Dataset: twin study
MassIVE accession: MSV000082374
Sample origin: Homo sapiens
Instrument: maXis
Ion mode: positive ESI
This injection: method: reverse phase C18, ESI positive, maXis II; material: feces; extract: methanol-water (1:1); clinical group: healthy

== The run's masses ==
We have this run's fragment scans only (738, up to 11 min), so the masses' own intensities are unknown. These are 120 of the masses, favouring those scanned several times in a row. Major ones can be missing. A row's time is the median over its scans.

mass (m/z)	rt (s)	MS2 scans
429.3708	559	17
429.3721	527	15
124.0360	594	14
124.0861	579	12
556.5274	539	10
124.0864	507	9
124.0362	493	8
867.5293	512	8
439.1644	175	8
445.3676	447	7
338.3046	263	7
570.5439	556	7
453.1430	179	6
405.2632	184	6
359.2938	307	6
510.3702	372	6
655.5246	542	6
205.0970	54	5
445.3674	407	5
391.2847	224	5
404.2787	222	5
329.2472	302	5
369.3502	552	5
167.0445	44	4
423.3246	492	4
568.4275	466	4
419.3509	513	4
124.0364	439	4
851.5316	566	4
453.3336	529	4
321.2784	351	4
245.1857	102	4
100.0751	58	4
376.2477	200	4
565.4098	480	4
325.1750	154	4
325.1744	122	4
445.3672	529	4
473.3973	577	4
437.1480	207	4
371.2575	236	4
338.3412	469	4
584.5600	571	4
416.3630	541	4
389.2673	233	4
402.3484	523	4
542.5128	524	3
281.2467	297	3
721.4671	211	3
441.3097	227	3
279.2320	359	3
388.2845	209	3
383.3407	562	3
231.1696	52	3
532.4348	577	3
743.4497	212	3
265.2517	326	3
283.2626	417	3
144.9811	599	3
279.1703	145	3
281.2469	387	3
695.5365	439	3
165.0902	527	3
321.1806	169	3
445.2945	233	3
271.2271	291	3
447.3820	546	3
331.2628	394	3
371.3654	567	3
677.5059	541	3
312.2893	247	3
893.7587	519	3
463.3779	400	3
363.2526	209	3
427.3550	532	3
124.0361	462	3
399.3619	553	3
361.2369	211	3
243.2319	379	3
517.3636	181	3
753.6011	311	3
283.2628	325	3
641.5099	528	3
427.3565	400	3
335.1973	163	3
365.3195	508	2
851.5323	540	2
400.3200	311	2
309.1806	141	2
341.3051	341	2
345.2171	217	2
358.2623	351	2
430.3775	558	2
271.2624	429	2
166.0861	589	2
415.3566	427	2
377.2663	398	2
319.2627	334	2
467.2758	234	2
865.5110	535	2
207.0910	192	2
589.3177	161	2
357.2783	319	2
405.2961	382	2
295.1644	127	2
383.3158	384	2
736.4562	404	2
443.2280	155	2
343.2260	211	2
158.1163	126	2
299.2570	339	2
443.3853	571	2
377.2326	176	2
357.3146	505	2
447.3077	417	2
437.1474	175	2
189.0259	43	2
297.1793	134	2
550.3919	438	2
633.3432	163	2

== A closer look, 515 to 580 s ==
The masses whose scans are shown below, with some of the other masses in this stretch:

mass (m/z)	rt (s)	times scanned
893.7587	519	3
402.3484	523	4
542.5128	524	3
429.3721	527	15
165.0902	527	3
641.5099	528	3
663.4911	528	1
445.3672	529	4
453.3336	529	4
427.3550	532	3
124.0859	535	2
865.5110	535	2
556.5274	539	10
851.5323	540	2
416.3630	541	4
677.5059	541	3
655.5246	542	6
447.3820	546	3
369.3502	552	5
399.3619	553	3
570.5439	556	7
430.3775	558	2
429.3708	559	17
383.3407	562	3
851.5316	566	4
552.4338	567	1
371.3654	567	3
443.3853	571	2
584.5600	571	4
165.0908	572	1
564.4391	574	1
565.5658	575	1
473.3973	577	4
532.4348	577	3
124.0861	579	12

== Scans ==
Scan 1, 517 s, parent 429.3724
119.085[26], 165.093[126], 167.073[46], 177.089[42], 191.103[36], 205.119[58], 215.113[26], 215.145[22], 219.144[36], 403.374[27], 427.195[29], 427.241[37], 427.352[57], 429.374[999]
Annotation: Tentative composition C29H49O2+.

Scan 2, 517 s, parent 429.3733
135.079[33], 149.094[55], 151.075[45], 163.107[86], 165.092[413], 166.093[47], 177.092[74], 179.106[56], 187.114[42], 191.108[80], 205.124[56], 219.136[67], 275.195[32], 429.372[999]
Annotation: Ion formula C29H49O2+; adduct and structure open. A better scan would help confirm this.

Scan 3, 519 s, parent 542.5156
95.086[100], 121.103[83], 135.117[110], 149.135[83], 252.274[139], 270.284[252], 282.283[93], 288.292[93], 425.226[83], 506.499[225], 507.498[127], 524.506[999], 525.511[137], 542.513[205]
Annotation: Ion formula C33H68NO4+; adduct and structure open.

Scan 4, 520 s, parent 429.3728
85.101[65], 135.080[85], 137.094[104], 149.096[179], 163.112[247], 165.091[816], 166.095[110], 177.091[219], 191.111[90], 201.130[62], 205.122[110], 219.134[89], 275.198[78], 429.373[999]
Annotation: C29H49O2+; most likely C29H48O2 as [M+H]+. No structure assigned. Likely class: Prenol lipids.
Peak formulas, by exact mass: m/z 429.373 precursor; m/z 275.198 C18H27O2+; m/z 205.122 C13H17O2+; m/z 177.091 C11H13O2+; m/z 165.091 C10H13O2+; m/z 163.112 C11H15O+; m/z 149.096 C10H13O+; m/z 135.080 C9H11O+; m/z 85.101 C6H13+

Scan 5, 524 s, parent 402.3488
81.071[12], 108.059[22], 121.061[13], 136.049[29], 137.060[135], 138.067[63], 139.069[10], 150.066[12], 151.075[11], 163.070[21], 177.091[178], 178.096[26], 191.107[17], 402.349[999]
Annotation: Formula candidates: C23H49NO2P+ 0.08.

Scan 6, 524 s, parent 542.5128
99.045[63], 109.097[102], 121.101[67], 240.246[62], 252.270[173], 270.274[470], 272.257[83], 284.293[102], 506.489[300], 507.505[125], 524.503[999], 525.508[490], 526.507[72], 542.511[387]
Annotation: C33H68NO4+; most likely C33H67NO4 as [M+H]+. No structure assigned. Likely class: Sphingolipids.
Peak formulas, by exact mass: m/z 542.511 precursor; m/z 524.503 C33H66NO3+ (loss of H2O); m/z 506.489 C33H64NO2+ (loss of 2 H2O); m/z 284.293 C18H38NO+; m/z 272.257 C16H34NO2+; m/z 121.101 C9H13+

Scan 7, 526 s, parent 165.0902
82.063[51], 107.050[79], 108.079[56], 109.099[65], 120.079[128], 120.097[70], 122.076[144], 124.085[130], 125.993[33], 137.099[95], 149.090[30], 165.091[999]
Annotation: Tentative composition C10H13O2+. May be an in-source fragment.

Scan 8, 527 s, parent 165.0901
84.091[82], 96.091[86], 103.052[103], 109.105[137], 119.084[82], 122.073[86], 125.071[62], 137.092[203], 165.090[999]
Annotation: Tentative composition C10H13O2+. A better scan would help confirm this.

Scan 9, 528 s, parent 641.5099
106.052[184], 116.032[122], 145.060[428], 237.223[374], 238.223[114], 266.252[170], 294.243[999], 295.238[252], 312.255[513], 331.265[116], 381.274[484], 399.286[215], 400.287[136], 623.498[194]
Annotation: C36H69N2O7+; most likely C36H68N2O7 as [M+H]+. No structure assigned. Likely class: Carboxylic acids and derivatives.
Ranked candidates for C36H68N2O7 [M+H]+: CC(C)CCCCCCCCCCCC(=O)OC(CCCCCCCCCCC(C)C)CC(=O)NCC(=O)NC(CO)C(=O)O, p=0.09; Topostin D (D640), CCCCCCCCCCCCCC(CC(=O)NCC(=O)NC(CO)C(=O)O)OC(=O)CCCCCCCCCCCC(C)C, p=0.09; NAGlySer 15:0/16:0, CCCCCCCCCCCCCCC(=O)OC(CCCCCCCC)CCCCCCC(=O)NCC(=O)NC(CO)C(=O)O, p=0.05; not listed, p=0.77
Peak formulas, by exact mass: m/z 623.498 C36H67N2O6+ (loss of H2O); m/z 399.286 C21H39N2O5+; m/z 381.274 C21H37N2O4+; m/z 312.255 C21H32N2+•; m/z 295.238 C17H31N2O2+; m/z 294.243 C18H32NO2+; m/z 145.060 C5H9N2O3+; m/z 106.052 C6H6N2+•

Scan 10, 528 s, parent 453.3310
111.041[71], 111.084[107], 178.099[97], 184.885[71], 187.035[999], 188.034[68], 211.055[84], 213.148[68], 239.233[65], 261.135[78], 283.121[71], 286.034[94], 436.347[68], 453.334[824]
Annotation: Tentative composition C28H46NaO3+. Another ion of the same compound would help confirm this.
Peak formulas, by exact mass: m/z 453.334 precursor; m/z 213.148 C12H21O3+; m/z 187.035 C9H8NaO3+; m/z 111.041 C4H8NaO2+

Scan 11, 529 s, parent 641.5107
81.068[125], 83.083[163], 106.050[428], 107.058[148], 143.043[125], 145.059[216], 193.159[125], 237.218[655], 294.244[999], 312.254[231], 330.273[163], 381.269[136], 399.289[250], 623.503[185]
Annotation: Ion formula C36H69N2O7+; adduct and structure open. A better scan would help confirm this.

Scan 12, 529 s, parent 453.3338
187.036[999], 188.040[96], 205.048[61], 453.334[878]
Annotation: Tentative composition C28H46NaO3+.
Ranked candidates for C28H46O3 [M+Na]+: Cc1c(O)cc2c(c1C=O)OC(C)(CCCC(C)CCCC(C)CCCC(C)C)CC2, p=0.11; Cc1cc(O)c(C=O)c2c1OC(C)(CCCC(C)CCCC(C)CCCC(C)C)CC2, p=0.10; CC(=O)c1c(O)ccc2c1OC(C)(CCCC(C)CCCC(C)CCCC(C)C)CC2, p=0.06; CC(=O)c1cc2c(cc1O)OC(C)(CCCC(C)CCCC(C)CCCC(C)C)CC2, p=0.04; not listed, p=0.69
Peak formulas, by exact mass: m/z 453.334 precursor; m/z 187.036 C9H8NaO3+

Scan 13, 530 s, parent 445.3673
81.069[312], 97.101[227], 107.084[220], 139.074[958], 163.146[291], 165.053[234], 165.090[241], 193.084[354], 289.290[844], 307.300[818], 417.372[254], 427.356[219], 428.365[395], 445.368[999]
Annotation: Tentative composition C29H49O3+.
Ranked candidates for C29H48O3 [M+H]+: Cc1c(C)c2c(c(C)c1O)CC(=O)C(C)(CCCC(C)CCCC(C)CCCC(C)C)O2, p=0.07; Cc1c(C)c2c(c(C=O)c1O)CCC(C)(CCCC(C)CCCC(C)CCCC(C)C)O2, p=0.06; Cc1c(C)c2c(c(C)c1O)C(=O)CC(C)(CCCC(C)CCCC(C)CCCC(C)C)O2, p=0.04; not listed, p=0.83
Peak formulas, by exact mass: m/z 445.368 precursor; m/z 428.365 C29H48O2+•; m/z 427.356 C29H47O2+ (loss of H2O); m/z 417.372 C28H49O2+ (loss of CO); m/z 307.300 C21H39O+; m/z 193.084 C11H13O3+; m/z 165.090 C10H13O2+; m/z 165.053 C9H9O3+; m/z 139.074 C8H11O2+; m/z 107.084 C8H11+; m/z 97.101 C7H13+; m/z 81.069 C6H9+

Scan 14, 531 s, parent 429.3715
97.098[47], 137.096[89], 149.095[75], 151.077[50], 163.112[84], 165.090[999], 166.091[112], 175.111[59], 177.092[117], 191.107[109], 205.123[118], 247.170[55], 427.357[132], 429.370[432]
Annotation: Ion formula C29H49O2+; adduct and structure open. A better scan would help confirm this.
Peak formulas, by exact mass: m/z 429.370 precursor; m/z 175.111 C12H15O+; m/z 165.090 C10H13O2+; m/z 149.095 C10H13O+; m/z 137.096 C9H13O+

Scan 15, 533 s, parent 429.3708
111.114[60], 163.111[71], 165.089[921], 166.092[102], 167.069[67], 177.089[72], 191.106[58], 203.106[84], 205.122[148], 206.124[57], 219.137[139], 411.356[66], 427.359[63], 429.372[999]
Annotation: Ion formula C29H49O2+; adduct and structure open. A better scan would help confirm this.

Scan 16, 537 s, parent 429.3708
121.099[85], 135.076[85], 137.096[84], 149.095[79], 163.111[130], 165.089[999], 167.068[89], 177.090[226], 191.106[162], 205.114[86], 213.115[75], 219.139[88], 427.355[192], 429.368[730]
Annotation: Ion formula C29H49O2+; adduct and structure open. A better scan would help confirm this.

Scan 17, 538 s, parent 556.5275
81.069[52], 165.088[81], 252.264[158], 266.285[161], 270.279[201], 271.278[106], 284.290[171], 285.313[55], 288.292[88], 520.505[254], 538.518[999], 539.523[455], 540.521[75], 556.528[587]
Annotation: Tentatively the lipid Cer 34:0;O3 (C34H69NO4, [M+H]+). A better scan would help confirm this.
Peak formulas, by exact mass: m/z 556.528 precursor; m/z 538.518 C34H68NO3+ (loss of H2O); m/z 520.505 C34H66NO2+ (loss of 2 H2O); m/z 285.313 C19H41O+; m/z 270.279 C17H36NO+; m/z 81.069 C6H9+

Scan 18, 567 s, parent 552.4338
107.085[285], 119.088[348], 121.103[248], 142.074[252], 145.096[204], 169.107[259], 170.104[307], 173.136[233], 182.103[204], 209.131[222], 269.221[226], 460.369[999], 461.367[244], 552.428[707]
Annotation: Neutral losses: C3H9NO2 to 461.367. By mass alone: 169.107 C7H13N4O+, 145.096 C6H13N2O2+, 107.085 C8H11+.

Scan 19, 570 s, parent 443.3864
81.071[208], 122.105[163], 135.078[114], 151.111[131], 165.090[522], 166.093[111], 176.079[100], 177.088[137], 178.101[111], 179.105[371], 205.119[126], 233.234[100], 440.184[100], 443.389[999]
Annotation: Tentative composition C30H51O2+.

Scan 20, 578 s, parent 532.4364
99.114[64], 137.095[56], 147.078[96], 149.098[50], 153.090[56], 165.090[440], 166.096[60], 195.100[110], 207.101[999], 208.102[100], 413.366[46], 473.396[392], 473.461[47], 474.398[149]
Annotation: C33H58NO4+; most likely C33H54O4 as [M+NH4]+. No structure assigned.
Ranked candidates for C33H54O4 [M+NH4]+: C=C(CCCC(C)CCCC(C)CCCC(C)C)CCc1c(C)c(OC(C)=O)c(C)c(C)c1OC(C)=O (in silico), p=0.11; CCCCCCCCCCCCCCCCC(C)=CCc1c(C)c(OC(C)=O)c(C)c(C)c1OC(C)=O, p=0.06; not listed, p=0.83
Peak formulas, by exact mass: m/z 473.396 C31H53O3+ (loss of C2H5NO); m/z 207.101 C12H15O3+; m/z 195.100 C11H15O3+; m/z 165.090 C10H13O2+; m/z 153.090 C9H13O2+; m/z 137.095 C9H13O+

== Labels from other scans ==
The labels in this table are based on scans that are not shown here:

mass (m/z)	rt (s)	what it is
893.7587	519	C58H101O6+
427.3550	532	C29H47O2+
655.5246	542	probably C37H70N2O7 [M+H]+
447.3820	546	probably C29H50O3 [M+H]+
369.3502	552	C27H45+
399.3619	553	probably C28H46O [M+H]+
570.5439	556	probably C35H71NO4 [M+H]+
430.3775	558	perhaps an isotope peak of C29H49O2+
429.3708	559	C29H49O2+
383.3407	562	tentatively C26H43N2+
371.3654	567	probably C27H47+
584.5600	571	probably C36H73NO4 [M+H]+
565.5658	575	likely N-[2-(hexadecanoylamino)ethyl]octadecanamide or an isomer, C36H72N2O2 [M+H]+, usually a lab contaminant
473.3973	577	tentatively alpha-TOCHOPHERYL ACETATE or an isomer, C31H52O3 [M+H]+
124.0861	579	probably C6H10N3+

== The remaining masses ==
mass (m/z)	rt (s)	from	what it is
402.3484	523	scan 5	no label
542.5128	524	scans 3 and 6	probably C33H67NO4 [M+H]+
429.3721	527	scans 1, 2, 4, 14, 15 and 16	probably C29H48O2 [M+H]+
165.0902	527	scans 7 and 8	tentatively C10H13O2+
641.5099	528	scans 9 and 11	probably C36H68N2O7 [M+H]+
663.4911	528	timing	probably [M+Na]+ of the molecule that gives 641.5099 (C36H68N2O7)
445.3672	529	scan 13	tentatively C29H49O3+
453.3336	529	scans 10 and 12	tentatively C28H46NaO3+
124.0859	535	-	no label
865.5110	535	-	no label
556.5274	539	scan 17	tentatively Cer 34:0;O3, C34H69NO4 [M+H]+
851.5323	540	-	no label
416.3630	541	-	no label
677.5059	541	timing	probably [M+Na]+ of the molecule that gives 655.5246 (C37H70N2O7)
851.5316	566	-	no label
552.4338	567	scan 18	no label
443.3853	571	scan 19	tentatively C30H51O2+
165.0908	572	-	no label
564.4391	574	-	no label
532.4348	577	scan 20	probably C33H54O4 [M+NH4]+

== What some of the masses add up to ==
- At 528 s, 2 masses probably come from one molecule, C36H68N2O7: 641.5099 [M+H]+ and 663.4911 [M+Na]+.
- At 542 s, 2 masses probably come from one molecule, C37H70N2O7: 655.5246 [M+H]+ and 677.5059 [M+Na]+.